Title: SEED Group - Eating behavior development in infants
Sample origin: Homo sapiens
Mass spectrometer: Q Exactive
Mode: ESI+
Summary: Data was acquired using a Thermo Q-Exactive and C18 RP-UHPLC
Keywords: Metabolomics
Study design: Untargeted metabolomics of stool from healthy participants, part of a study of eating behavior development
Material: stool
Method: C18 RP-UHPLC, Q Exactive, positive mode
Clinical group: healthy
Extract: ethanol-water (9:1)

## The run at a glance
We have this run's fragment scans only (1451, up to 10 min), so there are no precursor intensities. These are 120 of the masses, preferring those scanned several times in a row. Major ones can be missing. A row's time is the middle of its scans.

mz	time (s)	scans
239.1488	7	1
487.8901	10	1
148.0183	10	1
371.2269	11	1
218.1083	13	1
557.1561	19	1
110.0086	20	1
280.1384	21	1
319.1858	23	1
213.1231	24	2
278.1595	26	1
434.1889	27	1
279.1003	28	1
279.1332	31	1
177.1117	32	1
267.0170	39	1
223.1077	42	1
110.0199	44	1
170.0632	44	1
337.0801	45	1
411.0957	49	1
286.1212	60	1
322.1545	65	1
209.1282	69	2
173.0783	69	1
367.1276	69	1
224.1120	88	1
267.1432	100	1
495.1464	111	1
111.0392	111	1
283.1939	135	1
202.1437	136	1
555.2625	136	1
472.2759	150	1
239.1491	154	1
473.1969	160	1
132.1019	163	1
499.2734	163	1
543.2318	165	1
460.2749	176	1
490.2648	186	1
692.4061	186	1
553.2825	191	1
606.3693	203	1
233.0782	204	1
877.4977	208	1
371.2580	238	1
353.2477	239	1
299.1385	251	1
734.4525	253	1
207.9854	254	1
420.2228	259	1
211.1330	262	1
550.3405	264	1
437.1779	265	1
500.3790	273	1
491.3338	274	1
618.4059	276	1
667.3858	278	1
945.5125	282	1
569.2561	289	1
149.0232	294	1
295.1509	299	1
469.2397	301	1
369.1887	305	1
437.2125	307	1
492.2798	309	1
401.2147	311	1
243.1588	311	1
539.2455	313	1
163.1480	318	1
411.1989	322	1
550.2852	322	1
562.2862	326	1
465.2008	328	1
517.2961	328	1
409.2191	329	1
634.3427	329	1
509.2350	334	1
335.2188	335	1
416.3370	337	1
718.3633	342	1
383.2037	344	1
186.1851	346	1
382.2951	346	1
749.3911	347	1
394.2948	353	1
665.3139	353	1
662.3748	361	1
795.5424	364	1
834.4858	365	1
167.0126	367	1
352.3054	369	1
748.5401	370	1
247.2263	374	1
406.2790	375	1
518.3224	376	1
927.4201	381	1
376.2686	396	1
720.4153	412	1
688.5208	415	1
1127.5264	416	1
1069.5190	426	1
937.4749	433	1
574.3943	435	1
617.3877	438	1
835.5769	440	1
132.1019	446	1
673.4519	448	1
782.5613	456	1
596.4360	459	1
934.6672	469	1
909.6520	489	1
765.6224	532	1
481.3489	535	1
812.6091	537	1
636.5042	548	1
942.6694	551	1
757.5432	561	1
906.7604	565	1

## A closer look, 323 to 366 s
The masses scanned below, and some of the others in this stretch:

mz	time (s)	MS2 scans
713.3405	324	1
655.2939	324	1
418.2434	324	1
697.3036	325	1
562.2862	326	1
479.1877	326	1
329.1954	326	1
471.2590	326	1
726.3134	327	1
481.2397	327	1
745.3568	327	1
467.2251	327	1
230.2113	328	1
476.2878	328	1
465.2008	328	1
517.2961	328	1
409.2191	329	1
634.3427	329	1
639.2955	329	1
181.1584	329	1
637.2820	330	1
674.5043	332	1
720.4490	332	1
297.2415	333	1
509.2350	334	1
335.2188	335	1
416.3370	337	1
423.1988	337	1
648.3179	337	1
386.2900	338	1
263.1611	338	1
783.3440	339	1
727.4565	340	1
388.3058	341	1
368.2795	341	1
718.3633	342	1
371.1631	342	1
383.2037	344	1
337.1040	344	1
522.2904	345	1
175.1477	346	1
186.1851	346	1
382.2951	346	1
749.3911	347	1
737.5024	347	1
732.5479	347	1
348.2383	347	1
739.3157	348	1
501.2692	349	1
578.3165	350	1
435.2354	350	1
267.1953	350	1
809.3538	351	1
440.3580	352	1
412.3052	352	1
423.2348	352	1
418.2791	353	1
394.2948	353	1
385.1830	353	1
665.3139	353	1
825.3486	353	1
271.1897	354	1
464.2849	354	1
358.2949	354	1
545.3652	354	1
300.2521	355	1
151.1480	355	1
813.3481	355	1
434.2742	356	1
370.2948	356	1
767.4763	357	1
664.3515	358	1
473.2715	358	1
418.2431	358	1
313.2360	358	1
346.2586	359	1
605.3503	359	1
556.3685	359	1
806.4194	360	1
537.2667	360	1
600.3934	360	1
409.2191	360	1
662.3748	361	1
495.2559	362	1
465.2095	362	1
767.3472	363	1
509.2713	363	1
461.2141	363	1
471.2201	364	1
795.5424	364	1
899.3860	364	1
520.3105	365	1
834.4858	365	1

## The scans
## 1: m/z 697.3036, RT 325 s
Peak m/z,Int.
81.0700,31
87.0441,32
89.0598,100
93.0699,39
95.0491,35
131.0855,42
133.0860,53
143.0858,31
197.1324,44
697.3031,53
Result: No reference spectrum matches. No formula scored well. Low-mass fragments fit 143.0858 C11H11+, 131.0855 C10H11+, 95.0491 C6H7O+, 93.0699 C7H9+, 89.0598 C4H9O2+, 87.0441 C4H7O2+, 81.0700 C6H9+.

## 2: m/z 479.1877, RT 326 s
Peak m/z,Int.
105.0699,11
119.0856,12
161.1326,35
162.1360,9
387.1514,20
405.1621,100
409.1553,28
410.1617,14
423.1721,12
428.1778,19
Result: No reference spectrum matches. No formula scored well. Low-mass fragments fit 161.1326 C12H17+, 119.0856 C9H11+, 105.0699 C8H9+.

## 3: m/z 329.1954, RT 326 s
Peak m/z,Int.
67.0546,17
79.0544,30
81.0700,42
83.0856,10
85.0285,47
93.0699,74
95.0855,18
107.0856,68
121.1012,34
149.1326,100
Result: Ion C17H29O6+, likely [M+H]+ of C17H28O6; structure open. (p = 0.85).
Annotated peaks: m/z 67.0546 C5H7+ | m/z 79.0544 C6H7+ | m/z 81.0700 C6H9+ | m/z 83.0856 C6H11+ | m/z 85.0285 C4H5O2+ | m/z 93.0699 C7H9+ | m/z 95.0855 C7H11+ | m/z 107.0856 C8H11+ | m/z 121.1012 C9H13+ | m/z 149.1326 C11H17+

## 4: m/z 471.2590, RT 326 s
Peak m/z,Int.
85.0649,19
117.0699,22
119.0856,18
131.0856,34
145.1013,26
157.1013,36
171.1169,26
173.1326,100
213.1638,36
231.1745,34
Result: Best ion formula, uncertain: C24H39O9+. (p = 0.62).
Annotated peaks: m/z 85.0649 C5H9O+ | m/z 117.0699 C9H9+ | m/z 119.0856 C9H11+ | m/z 131.0856 C10H11+ | m/z 145.1013 C11H13+ | m/z 157.1013 C12H13+ | m/z 171.1169 C13H15+ | m/z 173.1326 C13H17+ | m/z 213.1638 C16H21+ | m/z 231.1745 C16H23O+

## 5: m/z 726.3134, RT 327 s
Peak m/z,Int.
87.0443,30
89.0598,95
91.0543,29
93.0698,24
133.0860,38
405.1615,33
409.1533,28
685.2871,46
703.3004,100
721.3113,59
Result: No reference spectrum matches. No formula scored well. Low-mass fragments fit 93.0698 C7H9+, 91.0543 C7H7+, 89.0598 C4H9O2+, 87.0443 C4H7O2+.

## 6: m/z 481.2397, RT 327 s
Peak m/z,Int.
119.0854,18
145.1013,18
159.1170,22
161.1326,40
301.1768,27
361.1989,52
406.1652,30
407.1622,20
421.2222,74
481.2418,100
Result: Best ion formula, uncertain: C23H38NaO9+. (p = 0.59).
Annotated peaks: m/z 119.0854 C9H11+ | m/z 145.1013 C11H13+ | m/z 159.1170 C12H15+ | m/z 161.1326 C12H17+ | m/z 301.1768 C17H26NaO3+ | m/z 361.1989 C19H30NaO5+ | m/z 421.2222 C23H33O7+ | m/z 481.2418 precursor

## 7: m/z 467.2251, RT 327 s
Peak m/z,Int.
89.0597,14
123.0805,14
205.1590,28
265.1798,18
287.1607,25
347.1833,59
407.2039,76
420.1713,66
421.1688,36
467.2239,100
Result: Ion C22H36NaO9+, likely [M+Na]+ of C22H36O9; structure open. (p = 0.86).
Annotated peaks: m/z 89.0597 C4H9O2+ | m/z 123.0805 C8H11O+ | m/z 205.1590 C14H21O+ | m/z 265.1798 C16H25O3+ | m/z 287.1607 C16H24NaO3+ | m/z 347.1833 C18H28NaO5+ | m/z 407.2039 C20H32NaO7+ (loss of C2H4O2) | m/z 467.2239 precursor

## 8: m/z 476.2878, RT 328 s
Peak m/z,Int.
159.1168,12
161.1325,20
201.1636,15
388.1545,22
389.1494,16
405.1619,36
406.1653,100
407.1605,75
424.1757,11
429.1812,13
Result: Ion C23H42NO9+, likely [M+NH4]+ of C23H38O9; structure open. Much of the strong signal is not assigned to this ion.

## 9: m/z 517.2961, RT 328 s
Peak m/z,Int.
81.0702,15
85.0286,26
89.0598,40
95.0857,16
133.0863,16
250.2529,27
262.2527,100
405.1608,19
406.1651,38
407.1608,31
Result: Best ion formula, uncertain: C22H41N6O8+. The call may need more than this one scan. (p = 0.61).
Annotated peaks: m/z 81.0702 C6H9+ | m/z 85.0286 C4H5O2+ | m/z 89.0598 C4H9O2+ | m/z 95.0857 C7H11+ | m/z 250.2529 C17H32N+ | m/z 262.2527 C18H32N+

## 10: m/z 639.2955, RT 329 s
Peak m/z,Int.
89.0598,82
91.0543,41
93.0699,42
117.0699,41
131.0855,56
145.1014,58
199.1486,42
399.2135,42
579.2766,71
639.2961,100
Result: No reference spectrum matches. Formula candidates: C27H47N2O15+ 0.19. Mass differences fit C2H4O2 to 579.2766. Low-mass fragments fit 145.1014 C11H13+, 131.0855 C10H11+, 117.0699 C9H9+, 93.0699 C7H9+, 91.0543 C7H7+, 89.0598 C4H9O2+.

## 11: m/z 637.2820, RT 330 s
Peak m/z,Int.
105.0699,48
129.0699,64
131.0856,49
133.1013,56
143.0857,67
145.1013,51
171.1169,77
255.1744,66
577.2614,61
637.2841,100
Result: Best ion formula, uncertain: C30H46NaO13+. (p = 0.56).
Annotated peaks: m/z 105.0699 C8H9+ | m/z 129.0699 C10H9+ | m/z 131.0856 C10H11+ | m/z 143.0857 C11H11+ | m/z 145.1013 C11H13+ | m/z 171.1169 C13H15+ | m/z 255.1744 C18H23O+ | m/z 577.2614 C28H42NaO11+ (loss of C2H4O2) | m/z 637.2841 precursor

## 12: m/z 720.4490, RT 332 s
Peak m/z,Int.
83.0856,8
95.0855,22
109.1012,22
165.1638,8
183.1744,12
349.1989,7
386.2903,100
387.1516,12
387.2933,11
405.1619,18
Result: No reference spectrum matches. Formula candidates: C40H66NO8S+ 0.57. If right, neutral C40H65NO8S, [M+H]+. Under C40H66NO8S+: fragment formulas: 386.2903 C21H40NO5+, 349.1989 C24H29S+, 183.1744 C12H23O+, 165.1638 C12H21+, 109.1012 C8H13+, 95.0855 C7H11+, 83.0856 C6H11+.

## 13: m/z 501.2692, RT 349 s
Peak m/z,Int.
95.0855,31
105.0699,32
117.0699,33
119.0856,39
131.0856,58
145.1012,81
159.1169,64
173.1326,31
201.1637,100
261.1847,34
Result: Ion C25H41O10+, likely [M+H]+ of C25H40O10; structure open. (p = 0.79).
Annotated peaks: m/z 95.0855 C7H11+ | m/z 105.0699 C8H9+ | m/z 117.0699 C9H9+ | m/z 119.0856 C9H11+ | m/z 131.0856 C10H11+ | m/z 145.1012 C11H13+ | m/z 159.1169 C12H15+ | m/z 173.1326 C13H17+ | m/z 201.1637 C15H21+ | m/z 261.1847 C17H25O2+

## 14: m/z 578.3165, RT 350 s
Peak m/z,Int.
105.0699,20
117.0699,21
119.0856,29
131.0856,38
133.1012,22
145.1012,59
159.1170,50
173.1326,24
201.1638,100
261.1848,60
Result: Ion C27H48NO12+, likely [M+NH4]+ of C27H44O12; structure open. (p = 0.90).
Annotated peaks: m/z 105.0699 C8H9+ | m/z 117.0699 C9H9+ | m/z 119.0856 C9H11+ | m/z 131.0856 C10H11+ | m/z 145.1012 C11H13+ | m/z 159.1170 C12H15+ | m/z 173.1326 C13H17+ | m/z 201.1638 C15H21+ | m/z 261.1848 C17H25O2+

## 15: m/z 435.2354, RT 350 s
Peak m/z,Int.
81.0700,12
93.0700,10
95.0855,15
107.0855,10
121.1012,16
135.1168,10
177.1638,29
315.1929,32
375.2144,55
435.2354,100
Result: Ion C22H36NaO7+, likely [M+Na]+ of C22H36O7; structure open. (p = 0.98).
Annotated peaks: m/z 81.0700 C6H9+ | m/z 93.0700 C7H9+ | m/z 95.0855 C7H11+ | m/z 107.0855 C8H11+ | m/z 121.1012 C9H13+ | m/z 135.1168 C10H15+ | m/z 177.1638 C13H21+ | m/z 315.1929 C18H28NaO3+ | m/z 375.2144 C20H32NaO5+ (loss of C2H4O2) | m/z 435.2354 precursor

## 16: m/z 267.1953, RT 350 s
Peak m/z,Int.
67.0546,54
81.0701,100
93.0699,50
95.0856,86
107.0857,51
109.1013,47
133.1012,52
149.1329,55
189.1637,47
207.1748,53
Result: Ion formula C16H27O3+; adduct and structure open. (p = 0.99).
Annotated peaks: m/z 67.0546 C5H7+ | m/z 81.0701 C6H9+ | m/z 93.0699 C7H9+ | m/z 95.0856 C7H11+ | m/z 107.0857 C8H11+ | m/z 109.1013 C8H13+ | m/z 149.1329 C11H17+ | m/z 189.1637 C14H21+ (loss of C2H6O3) | m/z 207.1748 C14H23O+ (loss of C2H4O2)

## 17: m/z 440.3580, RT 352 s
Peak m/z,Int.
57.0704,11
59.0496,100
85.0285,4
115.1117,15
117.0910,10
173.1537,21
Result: Ion C22H50NO7+, likely [M+NH4]+ of C22H46O7; structure open. (p = 0.95). Class: Organooxygen compounds.
Structure candidates for C22H46O7 [M+NH4]+, most likely first: CCCCOCC(C)OCC(C)OCC(C)OCC(C)OCC(C)OCC(C)O, p=29% | CCCCOC(C)COC(C)COC(C)COC(C)COC(C)COC(C)CO, p=18% | CC(C)COC(C)COC(C)COC(C)COC(C)COC(C)COC(C)CO, p=4% | not listed, p=49%
Annotated peaks: m/z 57.0704 C4H9+ | m/z 59.0496 C3H7O+ | m/z 115.1117 C7H15O+ | m/z 117.0910 C6H13O2+ | m/z 173.1537 C10H21O2+

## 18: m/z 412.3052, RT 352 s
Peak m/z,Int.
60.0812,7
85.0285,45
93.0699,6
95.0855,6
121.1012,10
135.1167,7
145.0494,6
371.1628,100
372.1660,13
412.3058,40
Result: Level 3: CAR 16:2;O | C23H41NO5 | [M+H]+. Only the carbons, unsaturation and extra oxygens of the chain are known.
Annotated peaks: m/z 60.0812 C3H10N+ | m/z 85.0285 C4H5O2+ | m/z 93.0699 C7H9+ | m/z 95.0855 C7H11+ | m/z 121.1012 C9H13+ | m/z 135.1167 C10H15+ | m/z 145.0494 C6H9O4+ | m/z 412.3058 precursor

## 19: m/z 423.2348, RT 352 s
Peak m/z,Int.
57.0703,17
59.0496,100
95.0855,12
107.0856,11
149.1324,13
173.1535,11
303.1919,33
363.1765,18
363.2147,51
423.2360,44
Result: Ion C21H36NaO7+, likely [M+Na]+ of C21H36O7; structure open. (p = 0.92).
Annotated peaks: m/z 57.0703 C4H9+ | m/z 59.0496 C3H7O+ | m/z 95.0855 C7H11+ | m/z 107.0856 C8H11+ | m/z 149.1324 C11H17+ | m/z 173.1535 C10H21O2+ | m/z 303.1919 C17H28NaO3+ | m/z 363.1765 C18H28NaO6+ (loss of C3H8O) | m/z 363.2147 C19H32NaO5+ (loss of C2H4O2) | m/z 423.2360 precursor

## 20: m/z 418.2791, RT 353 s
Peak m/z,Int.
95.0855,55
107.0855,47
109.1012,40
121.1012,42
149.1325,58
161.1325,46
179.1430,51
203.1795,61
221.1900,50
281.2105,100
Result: Comes out with scan 19, and together they fit one molecule, C21H36O7, as [M+Na]+ there and [M+NH4]+ here. So this ion is probably C21H40NO7+.
Annotated peaks: m/z 95.0855 C7H11+ | m/z 107.0855 C8H11+ | m/z 109.1012 C8H13+ | m/z 121.1012 C9H13+ | m/z 149.1325 C11H17+ | m/z 161.1325 C12H17+ | m/z 179.1430 C12H19O+ | m/z 203.1795 C15H23+ | m/z 221.1900 C15H25O+ | m/z 281.2105 C17H29O3+

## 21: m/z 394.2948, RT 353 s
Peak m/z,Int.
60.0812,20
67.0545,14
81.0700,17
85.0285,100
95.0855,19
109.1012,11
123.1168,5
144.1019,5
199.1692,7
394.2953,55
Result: Appears at about the same time as scan 18, and the two masses fit one molecule, C23H41NO5, as [M+H]+ there and [M+H-H2O]+ here. From this scan alone: Level 3: CAR 16:3 | C23H39NO4 | [M+H]+.
Annotated peaks: m/z 60.0812 C3H10N+ | m/z 67.0545 C5H7+ | m/z 81.0700 C6H9+ | m/z 85.0285 C4H5O2+ | m/z 95.0855 C7H11+ | m/z 109.1012 C8H13+ | m/z 123.1168 C9H15+ | m/z 144.1019 C7H14NO2+ | m/z 199.1692 C12H23O2+ | m/z 394.2953 precursor

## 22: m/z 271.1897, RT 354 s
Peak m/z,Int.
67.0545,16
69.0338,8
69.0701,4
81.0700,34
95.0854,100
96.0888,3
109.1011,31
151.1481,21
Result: Ion C15H27O4+, likely [M+H]+ of C15H26O4; structure open. (p = 0.90).
Annotated peaks: m/z 67.0545 C5H7+ | m/z 69.0338 C4H5O+ | m/z 69.0701 C5H9+ | m/z 81.0700 C6H9+ | m/z 95.0854 C7H11+ | m/z 109.1011 C8H13+ | m/z 151.1481 C11H19+

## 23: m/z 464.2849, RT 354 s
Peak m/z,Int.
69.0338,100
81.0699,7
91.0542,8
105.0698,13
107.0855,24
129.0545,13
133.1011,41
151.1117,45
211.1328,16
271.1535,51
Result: Ion C22H42NO9+, likely [M+NH4]+ of C22H38O9; structure open. (p = 0.99).
Annotated peaks: m/z 69.0338 C4H5O+ | m/z 81.0699 C6H9+ | m/z 91.0542 C7H7+ | m/z 105.0698 C8H9+ | m/z 107.0855 C8H11+ | m/z 129.0545 C6H9O3+ | m/z 151.1117 C10H15O+ | m/z 211.1328 C12H19O3+ | m/z 271.1535 C14H23O5+

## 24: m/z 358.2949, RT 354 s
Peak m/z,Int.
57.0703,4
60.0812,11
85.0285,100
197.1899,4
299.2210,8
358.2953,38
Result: Level 3: CAR 13:0 | C20H39NO4 | [M+H]+. The spectrum gives chain length, not branching or attachment site.
Annotated peaks: m/z 60.0812 C3H10N+ | m/z 85.0285 C4H5O2+ | m/z 197.1899 C13H25O+ | m/z 299.2210 C17H31O4+ (loss of C3H9N) | m/z 358.2953 precursor

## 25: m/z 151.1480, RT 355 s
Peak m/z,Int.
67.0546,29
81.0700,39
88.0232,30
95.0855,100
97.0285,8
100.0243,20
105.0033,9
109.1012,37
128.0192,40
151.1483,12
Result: Ion formula C11H19+; adduct and structure open. (p = 1.00).
Annotated peaks: m/z 67.0546 C5H7+ (loss of C6H12) | m/z 81.0700 C6H9+ (loss of C5H10) | m/z 95.0855 C7H11+ (loss of C4H8) | m/z 109.1012 C8H13+ (loss of C3H6) | m/z 151.1483 precursor

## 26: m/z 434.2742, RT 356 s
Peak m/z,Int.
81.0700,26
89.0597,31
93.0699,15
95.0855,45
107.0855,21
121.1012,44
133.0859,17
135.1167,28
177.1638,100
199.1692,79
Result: Ion C21H40NO8+, likely [M+NH4]+ of C21H36O8; structure open. (p = 0.96).
Annotated peaks: m/z 81.0700 C6H9+ | m/z 89.0597 C4H9O2+ | m/z 93.0699 C7H9+ | m/z 95.0855 C7H11+ | m/z 107.0855 C8H11+ | m/z 121.1012 C9H13+ | m/z 135.1167 C10H15+ | m/z 177.1638 C13H21+ | m/z 199.1692 C12H23O2+

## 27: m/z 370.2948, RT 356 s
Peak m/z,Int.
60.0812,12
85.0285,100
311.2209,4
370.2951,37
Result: Fragments are those of a acylcarnitine. Mass fits CAR 14:1, C21H39NO4, as [M+H]+.
Annotated peaks: m/z 60.0812 C3H10N+ | m/z 85.0285 C4H5O2+ | m/z 311.2209 C18H31O4+ (loss of C3H9N) | m/z 370.2951 precursor

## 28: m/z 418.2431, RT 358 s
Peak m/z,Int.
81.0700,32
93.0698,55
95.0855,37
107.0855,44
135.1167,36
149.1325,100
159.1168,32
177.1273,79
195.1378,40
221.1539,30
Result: Ion C20H36NO8+, likely [M+NH4]+ of C20H32O8; structure open. (p = 0.99).
Annotated peaks: m/z 81.0700 C6H9+ | m/z 93.0698 C7H9+ | m/z 95.0855 C7H11+ | m/z 107.0855 C8H11+ | m/z 135.1167 C10H15+ | m/z 149.1325 C11H17+ | m/z 159.1168 C12H15+ | m/z 177.1273 C12H17O+ | m/z 195.1378 C12H19O2+ | m/z 221.1539 C14H21O2+

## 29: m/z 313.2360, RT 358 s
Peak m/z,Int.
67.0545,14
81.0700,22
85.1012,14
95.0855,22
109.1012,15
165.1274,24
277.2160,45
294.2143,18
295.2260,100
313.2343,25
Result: Ion C18H33O4+, likely [M+H]+ of C18H32O4; structure open. (p = 0.89).
Annotated peaks: m/z 67.0545 C5H7+ | m/z 81.0700 C6H9+ | m/z 85.1012 C6H13+ | m/z 95.0855 C7H11+ | m/z 109.1012 C8H13+ | m/z 165.1274 C11H17O+ | m/z 277.2160 C18H29O2+ (loss of 2 H2O) | m/z 295.2260 C18H31O3+ (loss of H2O) | m/z 313.2343 precursor

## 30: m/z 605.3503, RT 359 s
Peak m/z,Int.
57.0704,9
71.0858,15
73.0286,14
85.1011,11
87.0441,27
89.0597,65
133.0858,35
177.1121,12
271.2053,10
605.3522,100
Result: Ion C28H54NaO12+, likely [M+Na]+ of C28H54O12; structure open. Another ion of the same compound would help confirm this. (p = 0.92).
Annotated peaks: m/z 57.0704 C4H9+ | m/z 71.0858 C5H11+ | m/z 73.0286 C3H5O2+ | m/z 85.1011 C6H13+ | m/z 87.0441 C4H7O2+ | m/z 89.0597 C4H9O2+ | m/z 177.1121 C8H17O4+ | m/z 271.2053 C19H27O+ | m/z 605.3522 precursor

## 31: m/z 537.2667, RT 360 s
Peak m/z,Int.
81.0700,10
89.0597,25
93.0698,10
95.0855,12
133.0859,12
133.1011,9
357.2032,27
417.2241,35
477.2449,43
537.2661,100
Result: Ion C26H42NaO10+, likely [M+Na]+ of C26H42O10; structure open. (p = 0.97).
Annotated peaks: m/z 81.0700 C6H9+ | m/z 89.0597 C4H9O2+ | m/z 93.0698 C7H9+ | m/z 95.0855 C7H11+ | m/z 357.2032 C20H30NaO4+ | m/z 417.2241 C22H34NaO6+ | m/z 477.2449 C24H38NaO8+ (loss of C2H4O2) | m/z 537.2661 precursor

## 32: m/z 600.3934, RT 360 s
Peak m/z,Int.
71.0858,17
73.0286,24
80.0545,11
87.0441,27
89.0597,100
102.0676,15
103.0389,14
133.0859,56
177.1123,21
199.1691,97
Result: Appears at about the same time as scan 30, and the two masses fit one molecule, C28H54O12, as [M+Na]+ there and [M+NH4]+ here. That would make the ion C28H58NO12+.
Structure candidates for C28H54O12 [M+NH4]+, most likely first: CCCCCCCCCC(=O)OCCOCCOCCOCCOCCOCCOCCOCCOCC(=O)O, p=26% | CCCCCCCCCC(=O)OCCOC(=O)COCCOCCOCCOCCOCCOCCOCCO (in silico), p=5% | not listed, p=69%
Annotated peaks: m/z 71.0858 C5H11+ | m/z 73.0286 C3H5O2+ | m/z 87.0441 C4H7O2+ | m/z 89.0597 C4H9O2+ | m/z 103.0389 C4H7O3+ | m/z 177.1123 C8H17O4+ | m/z 199.1691 C12H23O2+

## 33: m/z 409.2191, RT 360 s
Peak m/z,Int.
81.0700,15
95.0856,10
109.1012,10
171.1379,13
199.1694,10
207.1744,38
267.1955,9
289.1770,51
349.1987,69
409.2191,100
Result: Ion C20H34NaO7+, likely [M+Na]+ of C20H34O7; structure open. (p = 0.98).
Annotated peaks: m/z 81.0700 C6H9+ | m/z 95.0856 C7H11+ | m/z 109.1012 C8H13+ | m/z 171.1379 C10H19O2+ | m/z 199.1694 C12H23O2+ | m/z 207.1744 C14H23O+ | m/z 267.1955 C16H27O3+ | m/z 289.1770 C16H26NaO3+ | m/z 349.1987 C18H30NaO5+ (loss of C2H4O2) | m/z 409.2191 precursor

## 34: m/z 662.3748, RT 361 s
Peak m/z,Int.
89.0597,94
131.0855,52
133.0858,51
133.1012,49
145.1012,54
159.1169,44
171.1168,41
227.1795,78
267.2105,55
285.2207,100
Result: Ion C32H56NO13+, likely [M+NH4]+ of C32H52O13; structure open. (p = 0.91).
Annotated peaks: m/z 89.0597 C4H9O2+ | m/z 131.0855 C10H11+ | m/z 145.1012 C11H13+ | m/z 159.1169 C12H15+ | m/z 171.1168 C13H15+ | m/z 227.1795 C17H23+ | m/z 267.2105 C20H27+ | m/z 285.2207 C20H29O+

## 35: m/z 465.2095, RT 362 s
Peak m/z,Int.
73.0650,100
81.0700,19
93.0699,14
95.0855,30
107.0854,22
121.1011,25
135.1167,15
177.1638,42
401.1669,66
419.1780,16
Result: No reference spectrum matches. Formula candidates: C19H33N2O11+ 0.12. Low-mass fragments fit 135.1167 C10H15+, 121.1011 C9H13+, 107.0854 C8H11+, 95.0855 C7H11+, 93.0699 C7H9+, 81.0700 C6H9+, 73.0650 C4H9O+.

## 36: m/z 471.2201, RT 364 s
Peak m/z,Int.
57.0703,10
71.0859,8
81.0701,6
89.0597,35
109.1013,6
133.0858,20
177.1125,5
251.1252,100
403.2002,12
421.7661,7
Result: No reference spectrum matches. Formula candidates: C21H36NaO10+ 0.18. Low-mass fragments fit 109.1013 C8H13+, 89.0597 C4H9O2+, 81.0701 C6H9+, 71.0859 C5H11+, 57.0703 C4H9+.

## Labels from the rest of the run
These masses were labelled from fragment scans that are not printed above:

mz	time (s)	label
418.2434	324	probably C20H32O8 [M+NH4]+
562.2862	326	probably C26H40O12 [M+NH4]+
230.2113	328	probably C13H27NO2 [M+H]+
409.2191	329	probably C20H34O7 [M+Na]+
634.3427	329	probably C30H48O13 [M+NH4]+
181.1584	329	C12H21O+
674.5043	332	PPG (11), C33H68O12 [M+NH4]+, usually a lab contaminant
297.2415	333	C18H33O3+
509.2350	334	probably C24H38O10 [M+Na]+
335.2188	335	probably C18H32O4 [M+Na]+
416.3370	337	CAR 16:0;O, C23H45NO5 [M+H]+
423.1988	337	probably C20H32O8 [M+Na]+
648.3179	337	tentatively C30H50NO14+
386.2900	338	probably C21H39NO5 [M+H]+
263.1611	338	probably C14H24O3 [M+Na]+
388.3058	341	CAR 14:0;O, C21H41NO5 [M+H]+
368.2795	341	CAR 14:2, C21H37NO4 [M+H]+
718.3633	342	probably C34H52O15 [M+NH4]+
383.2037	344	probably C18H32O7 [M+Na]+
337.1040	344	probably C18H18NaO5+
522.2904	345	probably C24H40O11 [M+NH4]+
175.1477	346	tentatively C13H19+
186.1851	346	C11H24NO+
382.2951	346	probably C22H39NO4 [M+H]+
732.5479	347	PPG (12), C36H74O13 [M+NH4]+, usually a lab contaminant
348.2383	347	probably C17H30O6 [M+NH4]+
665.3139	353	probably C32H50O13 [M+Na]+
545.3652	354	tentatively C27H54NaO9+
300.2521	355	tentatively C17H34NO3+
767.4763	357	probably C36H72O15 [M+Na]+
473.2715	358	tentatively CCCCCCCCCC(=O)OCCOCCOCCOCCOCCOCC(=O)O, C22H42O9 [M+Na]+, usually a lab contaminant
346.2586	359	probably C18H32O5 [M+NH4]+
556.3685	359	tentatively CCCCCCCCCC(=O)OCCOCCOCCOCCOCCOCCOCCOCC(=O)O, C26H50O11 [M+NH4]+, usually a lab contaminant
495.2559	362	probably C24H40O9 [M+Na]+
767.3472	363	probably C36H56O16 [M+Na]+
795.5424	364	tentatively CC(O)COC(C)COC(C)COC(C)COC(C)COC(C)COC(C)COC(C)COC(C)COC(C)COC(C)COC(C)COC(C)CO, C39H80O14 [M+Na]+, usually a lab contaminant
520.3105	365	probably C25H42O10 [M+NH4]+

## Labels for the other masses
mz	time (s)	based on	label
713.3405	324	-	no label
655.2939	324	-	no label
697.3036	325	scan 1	no label
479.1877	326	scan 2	no label
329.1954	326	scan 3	probably C17H28O6 [M+H]+
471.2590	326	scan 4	tentatively C24H39O9+
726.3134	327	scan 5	no label
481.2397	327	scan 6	tentatively C23H38NaO9+
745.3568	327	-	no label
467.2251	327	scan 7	probably C22H36O9 [M+Na]+
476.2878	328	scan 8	probably C23H38O9 [M+NH4]+ (the spectrum may be mixed)
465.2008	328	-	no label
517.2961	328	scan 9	tentatively C22H41N6O8+
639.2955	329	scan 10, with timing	probably [M+Na]+ of the molecule that gives 634.3427 (C30H48O13)
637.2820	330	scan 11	tentatively C30H46NaO13+
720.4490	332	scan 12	no label
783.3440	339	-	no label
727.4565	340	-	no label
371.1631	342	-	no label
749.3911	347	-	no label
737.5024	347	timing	probably [M+Na]+ of the molecule that gives 732.5479 (PPG (12)), usually a lab contaminant
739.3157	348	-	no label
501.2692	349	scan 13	probably C25H40O10 [M+H]+
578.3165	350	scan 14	probably C27H44O12 [M+NH4]+
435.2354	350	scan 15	probably C22H36O7 [M+Na]+
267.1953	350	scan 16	C16H27O3+
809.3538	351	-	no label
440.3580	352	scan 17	probably C22H46O7 [M+NH4]+, in a PEG-type series, so probably a contaminant
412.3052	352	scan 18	CAR 16:2;O, C23H41NO5 [M+H]+
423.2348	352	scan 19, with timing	probably [M+Na]+ of the molecule that gives 418.2791 (C21H36O7)
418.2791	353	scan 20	probably C21H36O7 [M+NH4]+
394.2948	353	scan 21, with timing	CAR 16:3, C23H39NO4 [M+H]+, though it may just be [M+H-H2O]+ of the molecule that gives 412.3052 (CAR 16:2;O)
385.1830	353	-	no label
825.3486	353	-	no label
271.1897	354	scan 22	probably C15H26O4 [M+H]+
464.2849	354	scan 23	probably C22H38O9 [M+NH4]+
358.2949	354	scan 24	CAR 13:0, C20H39NO4 [M+H]+
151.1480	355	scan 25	C11H19+
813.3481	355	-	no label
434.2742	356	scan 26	probably C21H36O8 [M+NH4]+
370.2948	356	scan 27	CAR 14:1, C21H39NO4 [M+H]+
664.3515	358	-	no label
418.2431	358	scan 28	probably C20H32O8 [M+NH4]+
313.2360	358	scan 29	probably C18H32O4 [M+H]+
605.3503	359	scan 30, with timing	probably [M+Na]+ of the molecule that gives 600.3934 (C28H54O12)
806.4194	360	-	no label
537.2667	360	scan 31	probably C26H42O10 [M+Na]+
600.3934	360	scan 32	probably C28H54O12 [M+NH4]+
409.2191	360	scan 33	probably C20H34O7 [M+Na]+
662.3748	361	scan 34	probably C32H52O13 [M+NH4]+
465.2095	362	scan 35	no label
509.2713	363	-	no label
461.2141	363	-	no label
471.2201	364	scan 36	no label
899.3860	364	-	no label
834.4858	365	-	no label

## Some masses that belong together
- At 329 s, 2 masses probably come from one molecule, C30H48O13: 634.3427 [M+NH4]+ and 639.2955 [M+Na]+.
- At 347 s, 2 masses probably come from one molecule, PPG (12) (C36H74O13), usually a lab contaminant: 732.5479 [M+NH4]+ and 737.5024 [M+Na]+.
- At 353 s, 2 masses probably come from one molecule, C21H36O7: 418.2791 [M+NH4]+ and 423.2348 [M+Na]+.
- At 360 s, 2 masses probably come from one molecule, C28H54O12: 600.3934 [M+NH4]+ and 605.3503 [M+Na]+.